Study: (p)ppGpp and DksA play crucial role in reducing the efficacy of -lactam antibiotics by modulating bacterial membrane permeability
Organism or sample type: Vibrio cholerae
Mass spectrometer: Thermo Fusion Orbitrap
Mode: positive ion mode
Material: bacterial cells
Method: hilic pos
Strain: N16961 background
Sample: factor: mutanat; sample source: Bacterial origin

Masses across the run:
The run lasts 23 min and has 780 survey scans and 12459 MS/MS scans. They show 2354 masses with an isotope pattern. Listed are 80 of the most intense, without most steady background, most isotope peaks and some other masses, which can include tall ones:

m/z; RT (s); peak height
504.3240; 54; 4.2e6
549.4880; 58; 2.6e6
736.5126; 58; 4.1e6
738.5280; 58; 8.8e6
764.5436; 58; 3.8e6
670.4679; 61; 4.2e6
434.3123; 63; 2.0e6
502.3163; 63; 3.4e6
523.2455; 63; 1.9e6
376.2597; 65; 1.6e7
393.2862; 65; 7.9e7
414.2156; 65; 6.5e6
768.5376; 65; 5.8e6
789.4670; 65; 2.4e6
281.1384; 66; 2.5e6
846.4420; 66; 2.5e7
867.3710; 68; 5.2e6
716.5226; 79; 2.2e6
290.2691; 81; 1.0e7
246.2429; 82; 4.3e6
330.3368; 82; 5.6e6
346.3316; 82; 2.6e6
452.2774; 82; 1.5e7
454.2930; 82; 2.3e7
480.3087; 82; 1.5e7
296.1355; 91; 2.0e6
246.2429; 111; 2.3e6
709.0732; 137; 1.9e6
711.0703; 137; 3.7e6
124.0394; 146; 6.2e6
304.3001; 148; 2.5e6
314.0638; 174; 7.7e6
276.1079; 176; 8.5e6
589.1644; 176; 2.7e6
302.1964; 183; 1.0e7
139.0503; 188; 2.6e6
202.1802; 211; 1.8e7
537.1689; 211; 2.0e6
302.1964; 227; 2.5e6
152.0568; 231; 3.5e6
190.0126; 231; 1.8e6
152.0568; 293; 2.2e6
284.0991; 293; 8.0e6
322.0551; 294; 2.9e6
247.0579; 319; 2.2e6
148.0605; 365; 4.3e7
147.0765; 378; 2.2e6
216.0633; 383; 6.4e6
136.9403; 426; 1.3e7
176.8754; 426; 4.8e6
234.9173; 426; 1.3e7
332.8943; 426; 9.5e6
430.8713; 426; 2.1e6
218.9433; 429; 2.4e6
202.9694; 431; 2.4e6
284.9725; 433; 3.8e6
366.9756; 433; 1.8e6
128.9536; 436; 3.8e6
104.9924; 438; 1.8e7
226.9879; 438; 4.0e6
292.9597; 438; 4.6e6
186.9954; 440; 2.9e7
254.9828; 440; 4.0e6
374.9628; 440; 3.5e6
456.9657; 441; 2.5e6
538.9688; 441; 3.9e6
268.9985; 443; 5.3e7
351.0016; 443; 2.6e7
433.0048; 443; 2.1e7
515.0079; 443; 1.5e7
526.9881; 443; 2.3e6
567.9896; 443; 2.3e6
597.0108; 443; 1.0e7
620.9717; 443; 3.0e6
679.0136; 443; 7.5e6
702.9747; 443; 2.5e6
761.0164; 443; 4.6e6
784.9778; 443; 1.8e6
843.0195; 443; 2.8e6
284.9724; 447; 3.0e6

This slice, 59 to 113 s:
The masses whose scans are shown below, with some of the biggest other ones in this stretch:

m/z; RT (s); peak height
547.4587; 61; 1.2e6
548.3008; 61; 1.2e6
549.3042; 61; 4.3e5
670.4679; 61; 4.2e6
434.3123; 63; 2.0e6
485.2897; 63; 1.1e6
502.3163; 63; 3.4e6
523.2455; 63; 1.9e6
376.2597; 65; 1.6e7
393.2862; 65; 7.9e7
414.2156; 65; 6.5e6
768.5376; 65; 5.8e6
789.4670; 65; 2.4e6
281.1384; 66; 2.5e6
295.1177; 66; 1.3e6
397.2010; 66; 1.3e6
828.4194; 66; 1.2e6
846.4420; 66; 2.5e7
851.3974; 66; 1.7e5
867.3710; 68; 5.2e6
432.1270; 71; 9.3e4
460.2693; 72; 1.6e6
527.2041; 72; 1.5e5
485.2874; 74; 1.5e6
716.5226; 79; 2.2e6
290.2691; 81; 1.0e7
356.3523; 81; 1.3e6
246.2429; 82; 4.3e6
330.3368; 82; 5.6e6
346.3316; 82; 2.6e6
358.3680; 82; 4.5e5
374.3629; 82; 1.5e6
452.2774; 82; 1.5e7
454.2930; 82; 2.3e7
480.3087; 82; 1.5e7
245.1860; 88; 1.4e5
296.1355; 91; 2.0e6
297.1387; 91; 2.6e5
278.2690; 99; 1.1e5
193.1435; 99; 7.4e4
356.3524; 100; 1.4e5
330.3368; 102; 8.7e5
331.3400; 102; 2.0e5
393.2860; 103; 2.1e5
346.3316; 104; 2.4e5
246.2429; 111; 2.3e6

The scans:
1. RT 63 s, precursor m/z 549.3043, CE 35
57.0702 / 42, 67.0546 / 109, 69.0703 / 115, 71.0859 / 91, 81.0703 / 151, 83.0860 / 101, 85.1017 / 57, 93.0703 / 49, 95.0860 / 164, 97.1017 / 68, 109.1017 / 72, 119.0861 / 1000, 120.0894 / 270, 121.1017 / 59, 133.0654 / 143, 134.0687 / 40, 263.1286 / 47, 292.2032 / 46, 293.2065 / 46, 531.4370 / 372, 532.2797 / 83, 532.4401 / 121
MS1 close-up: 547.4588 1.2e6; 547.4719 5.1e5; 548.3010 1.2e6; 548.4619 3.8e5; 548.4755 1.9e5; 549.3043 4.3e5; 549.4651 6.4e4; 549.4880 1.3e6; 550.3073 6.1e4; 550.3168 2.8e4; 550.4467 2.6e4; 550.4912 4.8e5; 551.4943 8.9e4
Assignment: Formula: undetermined. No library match. The spectrum may be mixed.

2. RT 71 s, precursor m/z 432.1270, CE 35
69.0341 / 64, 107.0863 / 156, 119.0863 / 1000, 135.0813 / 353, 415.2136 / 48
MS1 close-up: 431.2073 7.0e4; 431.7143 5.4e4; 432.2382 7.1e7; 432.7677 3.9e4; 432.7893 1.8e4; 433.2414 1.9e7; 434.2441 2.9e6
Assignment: Candidate ion formulas, none certain: C19H23NNaO9+, score 0.60; C25H22NO4S+, score 0.31. The first would be C19H23NO9 as [M+Na]+. Under C19H23NNaO9+: peaks explained: 135.0813 C9H11O+, 119.0863 C9H11+, 107.0863 C8H11+, 69.0341 C4H5O+. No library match. The spectrum may be mixed.

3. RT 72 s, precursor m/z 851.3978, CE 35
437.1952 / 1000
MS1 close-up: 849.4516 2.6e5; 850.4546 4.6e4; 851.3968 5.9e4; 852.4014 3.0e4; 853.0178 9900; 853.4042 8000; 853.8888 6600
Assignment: Best ion formula, uncertain: C48H60NaO12+. Estimated probability 0.73.
Assigned peaks: 437.1952 C24H30NaO6+

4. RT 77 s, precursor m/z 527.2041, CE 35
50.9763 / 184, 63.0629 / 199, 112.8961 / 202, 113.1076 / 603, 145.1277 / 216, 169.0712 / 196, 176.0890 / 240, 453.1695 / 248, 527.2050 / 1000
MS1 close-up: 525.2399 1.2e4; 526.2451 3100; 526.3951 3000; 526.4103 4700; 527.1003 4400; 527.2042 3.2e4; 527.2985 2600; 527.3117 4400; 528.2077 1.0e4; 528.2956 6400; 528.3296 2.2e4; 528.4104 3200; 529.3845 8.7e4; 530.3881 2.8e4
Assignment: Best ion formula, uncertain: C27H36KO8+. This ion alone may not settle the call. Some main peaks are unassigned, so the spectrum may be mixed.

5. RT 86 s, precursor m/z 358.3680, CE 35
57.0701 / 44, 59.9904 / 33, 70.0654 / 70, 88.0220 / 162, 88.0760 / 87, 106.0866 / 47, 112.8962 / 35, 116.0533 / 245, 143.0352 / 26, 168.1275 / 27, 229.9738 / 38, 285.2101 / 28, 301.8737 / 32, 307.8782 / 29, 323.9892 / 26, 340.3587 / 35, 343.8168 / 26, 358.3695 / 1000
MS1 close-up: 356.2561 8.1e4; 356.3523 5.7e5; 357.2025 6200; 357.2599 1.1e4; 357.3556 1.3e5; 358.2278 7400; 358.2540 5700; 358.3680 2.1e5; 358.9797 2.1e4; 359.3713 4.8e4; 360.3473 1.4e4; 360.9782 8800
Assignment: Composition C22H48NO2+; not identified further.

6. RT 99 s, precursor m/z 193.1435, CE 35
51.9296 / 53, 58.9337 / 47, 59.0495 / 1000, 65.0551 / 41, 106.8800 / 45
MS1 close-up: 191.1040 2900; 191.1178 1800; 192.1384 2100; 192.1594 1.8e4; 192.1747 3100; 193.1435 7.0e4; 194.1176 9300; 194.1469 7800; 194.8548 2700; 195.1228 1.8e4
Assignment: Composition C9H21O4+; not identified further. Estimated probability 0.92.
Assigned peaks: 59.0495 C3H7O+ loss of C6H14O3

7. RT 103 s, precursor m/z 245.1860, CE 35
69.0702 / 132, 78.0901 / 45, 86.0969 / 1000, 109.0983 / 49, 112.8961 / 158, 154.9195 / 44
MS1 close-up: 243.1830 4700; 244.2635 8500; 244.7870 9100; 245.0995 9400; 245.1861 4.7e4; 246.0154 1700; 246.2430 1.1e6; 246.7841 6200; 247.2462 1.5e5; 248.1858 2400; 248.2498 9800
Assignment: Best ion formula, uncertain: C12H25N2O3+. Estimated probability 0.90. Likely class: Carboxylic acids and derivatives.
Possible structures for C12H24N2O3 [M+H]+ (probability): H-Leu-Ile-OH, CCC(C)C(NC(=O)C(N)CC(C)C)C(=O)O 0.20; Leucylleucine, CC(C)CC(N)C(=O)NC(CC(C)C)C(=O)O 0.09; H-Ile-Leu-OH, CCC(C)C(N)C(=O)NC(CC(C)C)C(=O)O 0.06; something else 0.65
Assigned peaks: 86.0969 C5H12N+ loss of C7H13NO3; 69.0702 C5H9+ loss of C7H16N2O3

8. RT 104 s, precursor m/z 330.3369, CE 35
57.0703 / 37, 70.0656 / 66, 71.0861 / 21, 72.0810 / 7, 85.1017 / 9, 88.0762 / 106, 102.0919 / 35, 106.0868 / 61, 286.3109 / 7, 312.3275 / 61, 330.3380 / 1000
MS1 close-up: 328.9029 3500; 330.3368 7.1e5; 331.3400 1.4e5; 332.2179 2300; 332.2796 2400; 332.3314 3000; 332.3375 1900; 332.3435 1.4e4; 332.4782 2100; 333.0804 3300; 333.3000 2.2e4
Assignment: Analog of Lauryldiethanolamine (CCCCCCCCCCCCN(CCO)CCO); mass difference +56.0626, +C4H8. (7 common, 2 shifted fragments) So [M+H]+ of C20H43NO2. Likely change: C4H8 more (longer chain).
Assigned peaks: 330.3380 C20H44NO2+ precursor; 312.3275 C20H42NO+ loss of H2O; 286.3109 C18H40NO+ loss of C2H4O; 106.0868 C4H12NO2+; 102.0919 C5H12NO+; 88.0762 C4H10NO+; 85.1017 C6H13+; 72.0810 C4H10N+; 71.0861 C5H11+; 70.0656 C4H8N+; 57.0703 C4H9+

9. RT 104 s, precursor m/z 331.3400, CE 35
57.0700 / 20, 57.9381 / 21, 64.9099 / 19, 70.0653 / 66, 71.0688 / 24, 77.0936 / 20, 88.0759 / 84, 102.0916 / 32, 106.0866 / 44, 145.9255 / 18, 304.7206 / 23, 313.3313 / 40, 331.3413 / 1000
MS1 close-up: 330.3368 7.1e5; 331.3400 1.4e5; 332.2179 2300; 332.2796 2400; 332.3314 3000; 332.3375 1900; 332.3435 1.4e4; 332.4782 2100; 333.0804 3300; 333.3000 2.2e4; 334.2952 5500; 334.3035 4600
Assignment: Composition C20H44NO2+; not identified further. What was isolated is the M+1 isotope of that ion. Estimated probability 0.95.

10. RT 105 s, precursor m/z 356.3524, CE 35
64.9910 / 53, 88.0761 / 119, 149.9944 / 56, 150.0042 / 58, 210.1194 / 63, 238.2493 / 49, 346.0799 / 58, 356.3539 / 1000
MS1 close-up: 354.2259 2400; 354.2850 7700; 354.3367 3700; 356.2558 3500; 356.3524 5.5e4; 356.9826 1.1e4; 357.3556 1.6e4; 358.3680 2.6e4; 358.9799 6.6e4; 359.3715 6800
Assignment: Best ion formula, uncertain: C22H46NO2+.

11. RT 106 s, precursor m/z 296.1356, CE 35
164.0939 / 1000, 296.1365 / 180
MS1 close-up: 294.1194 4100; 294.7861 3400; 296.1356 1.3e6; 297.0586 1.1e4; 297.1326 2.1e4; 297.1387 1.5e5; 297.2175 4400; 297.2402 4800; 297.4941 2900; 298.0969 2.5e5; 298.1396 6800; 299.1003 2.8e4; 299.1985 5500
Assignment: [M+H]+ of C12H17N5O4; a weak lead is N6,N6-Dimethyladenosine, CN(C)c1ncnc2c1ncn2C1OC(CO)C(O)C1O or something close to it. Estimated probability 0.65. Likely class: Purine nucleosides. A better scan would help confirm this.
Possible structures for C12H17N5O4 [M+H]+ (probability): N6,N6-Dimethyladenosine, CN(C)c1ncnc2c1ncn2C1OC(CO)C(O)C1O 0.28; n6-ethyladenosine, CCNc1ncnc2c1ncn2C1OC(CO)C(O)C1O 0.03; something else 0.69
Assigned peaks: 296.1365 C12H18N5O4+ precursor; 164.0939 C7H10N5+ loss of C5H8O4

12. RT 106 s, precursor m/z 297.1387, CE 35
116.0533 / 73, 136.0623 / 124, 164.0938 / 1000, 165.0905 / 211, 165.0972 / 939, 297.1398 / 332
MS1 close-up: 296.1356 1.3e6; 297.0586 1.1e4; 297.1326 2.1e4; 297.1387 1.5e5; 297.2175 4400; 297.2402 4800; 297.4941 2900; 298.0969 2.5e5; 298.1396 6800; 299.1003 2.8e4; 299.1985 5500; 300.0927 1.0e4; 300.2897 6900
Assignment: [M+H]+ of C12H17N5O4; a weak lead is N6,N6-Dimethyladenosine, CN(C)c1ncnc2c1ncn2C1OC(CO)C(O)C1O or something close to it. Estimated probability 0.65. Likely class: Purine nucleosides. What was isolated is the M+1 isotope of that ion.

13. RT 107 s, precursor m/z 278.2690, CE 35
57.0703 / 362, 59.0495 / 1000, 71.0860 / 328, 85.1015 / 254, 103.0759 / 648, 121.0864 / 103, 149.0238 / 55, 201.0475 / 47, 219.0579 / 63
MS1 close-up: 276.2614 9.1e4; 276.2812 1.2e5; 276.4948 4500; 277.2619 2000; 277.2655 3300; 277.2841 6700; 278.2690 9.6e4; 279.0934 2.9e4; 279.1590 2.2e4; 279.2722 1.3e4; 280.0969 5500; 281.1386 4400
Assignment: [M+NH4]+ of C15H32O3; a weak lead is 1-[2-(2-methoxyethoxy)ethoxy]decane, CCCCCCCCCCOCCOCCOC or something close to it. Estimated probability 0.52. Likely class: Organooxygen compounds.
Assigned peaks: 121.0864 C5H13O3+ loss of C10H23N; 103.0759 C5H11O2+; 85.1015 C6H13+; 71.0860 C5H11+; 59.0495 C3H7O+; 57.0703 C4H9+

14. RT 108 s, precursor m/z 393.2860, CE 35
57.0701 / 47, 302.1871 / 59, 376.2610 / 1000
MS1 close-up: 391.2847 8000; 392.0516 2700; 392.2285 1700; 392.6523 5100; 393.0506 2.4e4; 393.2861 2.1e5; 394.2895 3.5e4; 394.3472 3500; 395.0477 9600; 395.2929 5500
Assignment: [M+NH4]+ of C21H33N3O3; best candidate, uncertain: CC(C)(C)C(=O)Nc1cc(NC(=O)C(C)(C)C)cc(NC(=O)C(C)(C)C)c1. Estimated probability 0.65. Likely class: Benzene and substituted derivatives.
Possible structures for C21H33N3O3 [M+NH4]+ (probability): CC(C)(C)C(=O)Nc1cc(NC(=O)C(C)(C)C)cc(NC(=O)C(C)(C)C)c1 0.65; N-[3,5-bis(2-methylbutanoylamino)phenyl]-2-methylbutanamide, CCC(C)C(=O)Nc1cc(NC(=O)C(C)CC)cc(NC(=O)C(C)CC)c1 0.05; something else 0.30
Assigned peaks: 376.2610 C21H34N3O3+ loss of NH3; 57.0701 C4H9+

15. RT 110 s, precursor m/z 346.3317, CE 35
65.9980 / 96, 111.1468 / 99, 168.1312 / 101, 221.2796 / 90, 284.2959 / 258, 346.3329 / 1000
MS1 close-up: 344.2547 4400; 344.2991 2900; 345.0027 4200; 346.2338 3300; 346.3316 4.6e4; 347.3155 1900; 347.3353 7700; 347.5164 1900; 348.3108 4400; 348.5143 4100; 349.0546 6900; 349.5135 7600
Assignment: Composition C20H44NO3+; not identified further.

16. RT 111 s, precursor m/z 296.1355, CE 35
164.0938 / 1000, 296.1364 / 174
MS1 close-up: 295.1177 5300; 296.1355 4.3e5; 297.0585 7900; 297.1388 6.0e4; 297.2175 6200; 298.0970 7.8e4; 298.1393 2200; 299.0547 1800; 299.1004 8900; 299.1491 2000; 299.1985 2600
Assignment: [M+H]+ of C12H17N5O4; a weak lead is N6,N6-Dimethyladenosine, CN(C)c1ncnc2c1ncn2C1OC(CO)C(O)C1O or something close to it. Estimated probability 0.65. Likely class: Purine nucleosides. A better scan would help confirm this.
Possible structures for C12H17N5O4 [M+H]+ (probability): N6,N6-Dimethyladenosine, CN(C)c1ncnc2c1ncn2C1OC(CO)C(O)C1O 0.28; n6-ethyladenosine, CCNc1ncnc2c1ncn2C1OC(CO)C(O)C1O 0.03; something else 0.69
Assigned peaks: 296.1364 C12H18N5O4+ precursor; 164.0938 C7H10N5+ loss of C5H8O4

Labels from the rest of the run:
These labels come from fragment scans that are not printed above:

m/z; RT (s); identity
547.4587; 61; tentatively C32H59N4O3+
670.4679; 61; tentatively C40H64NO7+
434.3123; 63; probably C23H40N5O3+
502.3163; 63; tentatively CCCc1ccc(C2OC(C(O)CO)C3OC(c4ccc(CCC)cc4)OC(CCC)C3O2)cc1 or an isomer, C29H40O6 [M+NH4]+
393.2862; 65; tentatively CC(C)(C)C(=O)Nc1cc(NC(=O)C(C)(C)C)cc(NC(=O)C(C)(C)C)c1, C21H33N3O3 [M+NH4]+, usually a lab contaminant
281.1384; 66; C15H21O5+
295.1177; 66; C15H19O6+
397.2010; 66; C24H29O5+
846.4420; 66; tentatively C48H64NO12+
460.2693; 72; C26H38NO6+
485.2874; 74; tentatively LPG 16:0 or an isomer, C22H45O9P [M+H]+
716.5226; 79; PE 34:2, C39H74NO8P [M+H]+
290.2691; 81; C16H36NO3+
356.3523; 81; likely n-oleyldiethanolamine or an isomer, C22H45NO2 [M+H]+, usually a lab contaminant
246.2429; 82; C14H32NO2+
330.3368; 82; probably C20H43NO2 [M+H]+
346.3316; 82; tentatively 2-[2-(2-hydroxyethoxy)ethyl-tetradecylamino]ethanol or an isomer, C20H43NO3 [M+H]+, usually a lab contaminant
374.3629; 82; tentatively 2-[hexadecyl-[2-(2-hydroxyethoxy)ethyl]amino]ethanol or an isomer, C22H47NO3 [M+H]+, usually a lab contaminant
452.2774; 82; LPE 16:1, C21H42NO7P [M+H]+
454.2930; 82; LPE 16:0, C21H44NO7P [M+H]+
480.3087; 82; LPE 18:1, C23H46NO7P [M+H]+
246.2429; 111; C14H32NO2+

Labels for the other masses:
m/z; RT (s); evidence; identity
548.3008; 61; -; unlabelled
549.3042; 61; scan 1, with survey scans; probably an isotope peak of 548.3008
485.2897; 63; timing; probably [M+H]+ of the molecule that gives 502.3163 (C29H40O6)
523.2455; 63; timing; probably [M+K]+ of the molecule that gives 502.3163 (C29H40O6)
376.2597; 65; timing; probably [M+H]+ of the molecule that gives 393.2862 (C21H33N3O3), usually a lab contaminant
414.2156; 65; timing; probably [M+K]+ of the molecule that gives 393.2862 (C21H33N3O3), usually a lab contaminant
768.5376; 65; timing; probably [2M+NH4]+ of the molecule that gives 393.2862 (C21H33N3O3), usually a lab contaminant
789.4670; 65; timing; probably [2M+K]+ of the molecule that gives 393.2862 (C21H33N3O3), usually a lab contaminant
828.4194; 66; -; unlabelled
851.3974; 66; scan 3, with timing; probably [M+Na]+ of the molecule that gives 846.4420 (tentatively C48H60O12)
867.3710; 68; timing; probably [M+K]+ of the molecule that gives 846.4420 (tentatively C48H60O12)
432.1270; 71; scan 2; unlabelled
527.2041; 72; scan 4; tentatively C27H36KO8+ (the spectrum may be mixed)
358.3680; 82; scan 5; probably C22H48NO2+
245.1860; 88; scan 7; tentatively C12H25N2O3+
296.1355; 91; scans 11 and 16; tentatively N6,N6-Dimethyladenosine or an isomer, C12H17N5O4 [M+H]+
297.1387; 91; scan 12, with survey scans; probably an isotope peak of 296.1355
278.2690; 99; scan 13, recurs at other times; tentatively 1-[2-(2-methoxyethoxy)ethoxy]decane or an isomer, C15H32O3 [M+NH4]+, usually a lab contaminant (perhaps background, or a peak's tail)
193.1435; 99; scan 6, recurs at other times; C9H21O4+ (perhaps background, or a peak's tail)
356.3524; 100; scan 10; tentatively C22H46NO2+
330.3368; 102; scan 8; probably C20H43NO2 [M+H]+
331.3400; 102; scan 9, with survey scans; probably an isotope peak of 330.3368
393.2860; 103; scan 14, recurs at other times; tentatively CC(C)(C)C(=O)Nc1cc(NC(=O)C(C)(C)C)cc(NC(=O)C(C)(C)C)c1, C21H33N3O3 [M+NH4]+, usually a lab contaminant (perhaps background, or a peak's tail)
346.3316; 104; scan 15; probably C20H44NO3+

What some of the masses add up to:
- At 63 s, 3 masses probably come from one molecule, tentatively CCCc1ccc(C2OC(C(O)CO)C3OC(c4ccc(CCC)cc4)OC(CCC)C3O2)cc1 or an isomer (C29H40O6): 502.3163 [M+NH4]+, 485.2897 [M+H]+ and 523.2455 [M+K]+.
- At 65 s, 5 masses probably come from one molecule, tentatively CC(C)(C)C(=O)Nc1cc(NC(=O)C(C)(C)C)cc(NC(=O)C(C)(C)C)c1 (C21H33N3O3), usually a lab contaminant: 393.2862 [M+NH4]+, 376.2597 [M+H]+, 414.2156 [M+K]+, 768.5376 [2M+NH4]+ and 789.4670 [2M+K]+.
- At 66 s, 3 masses probably come from one molecule, C48H60O12: 846.4420 [M+NH4]+, 851.3974 [M+Na]+ and 867.3710 [M+K]+.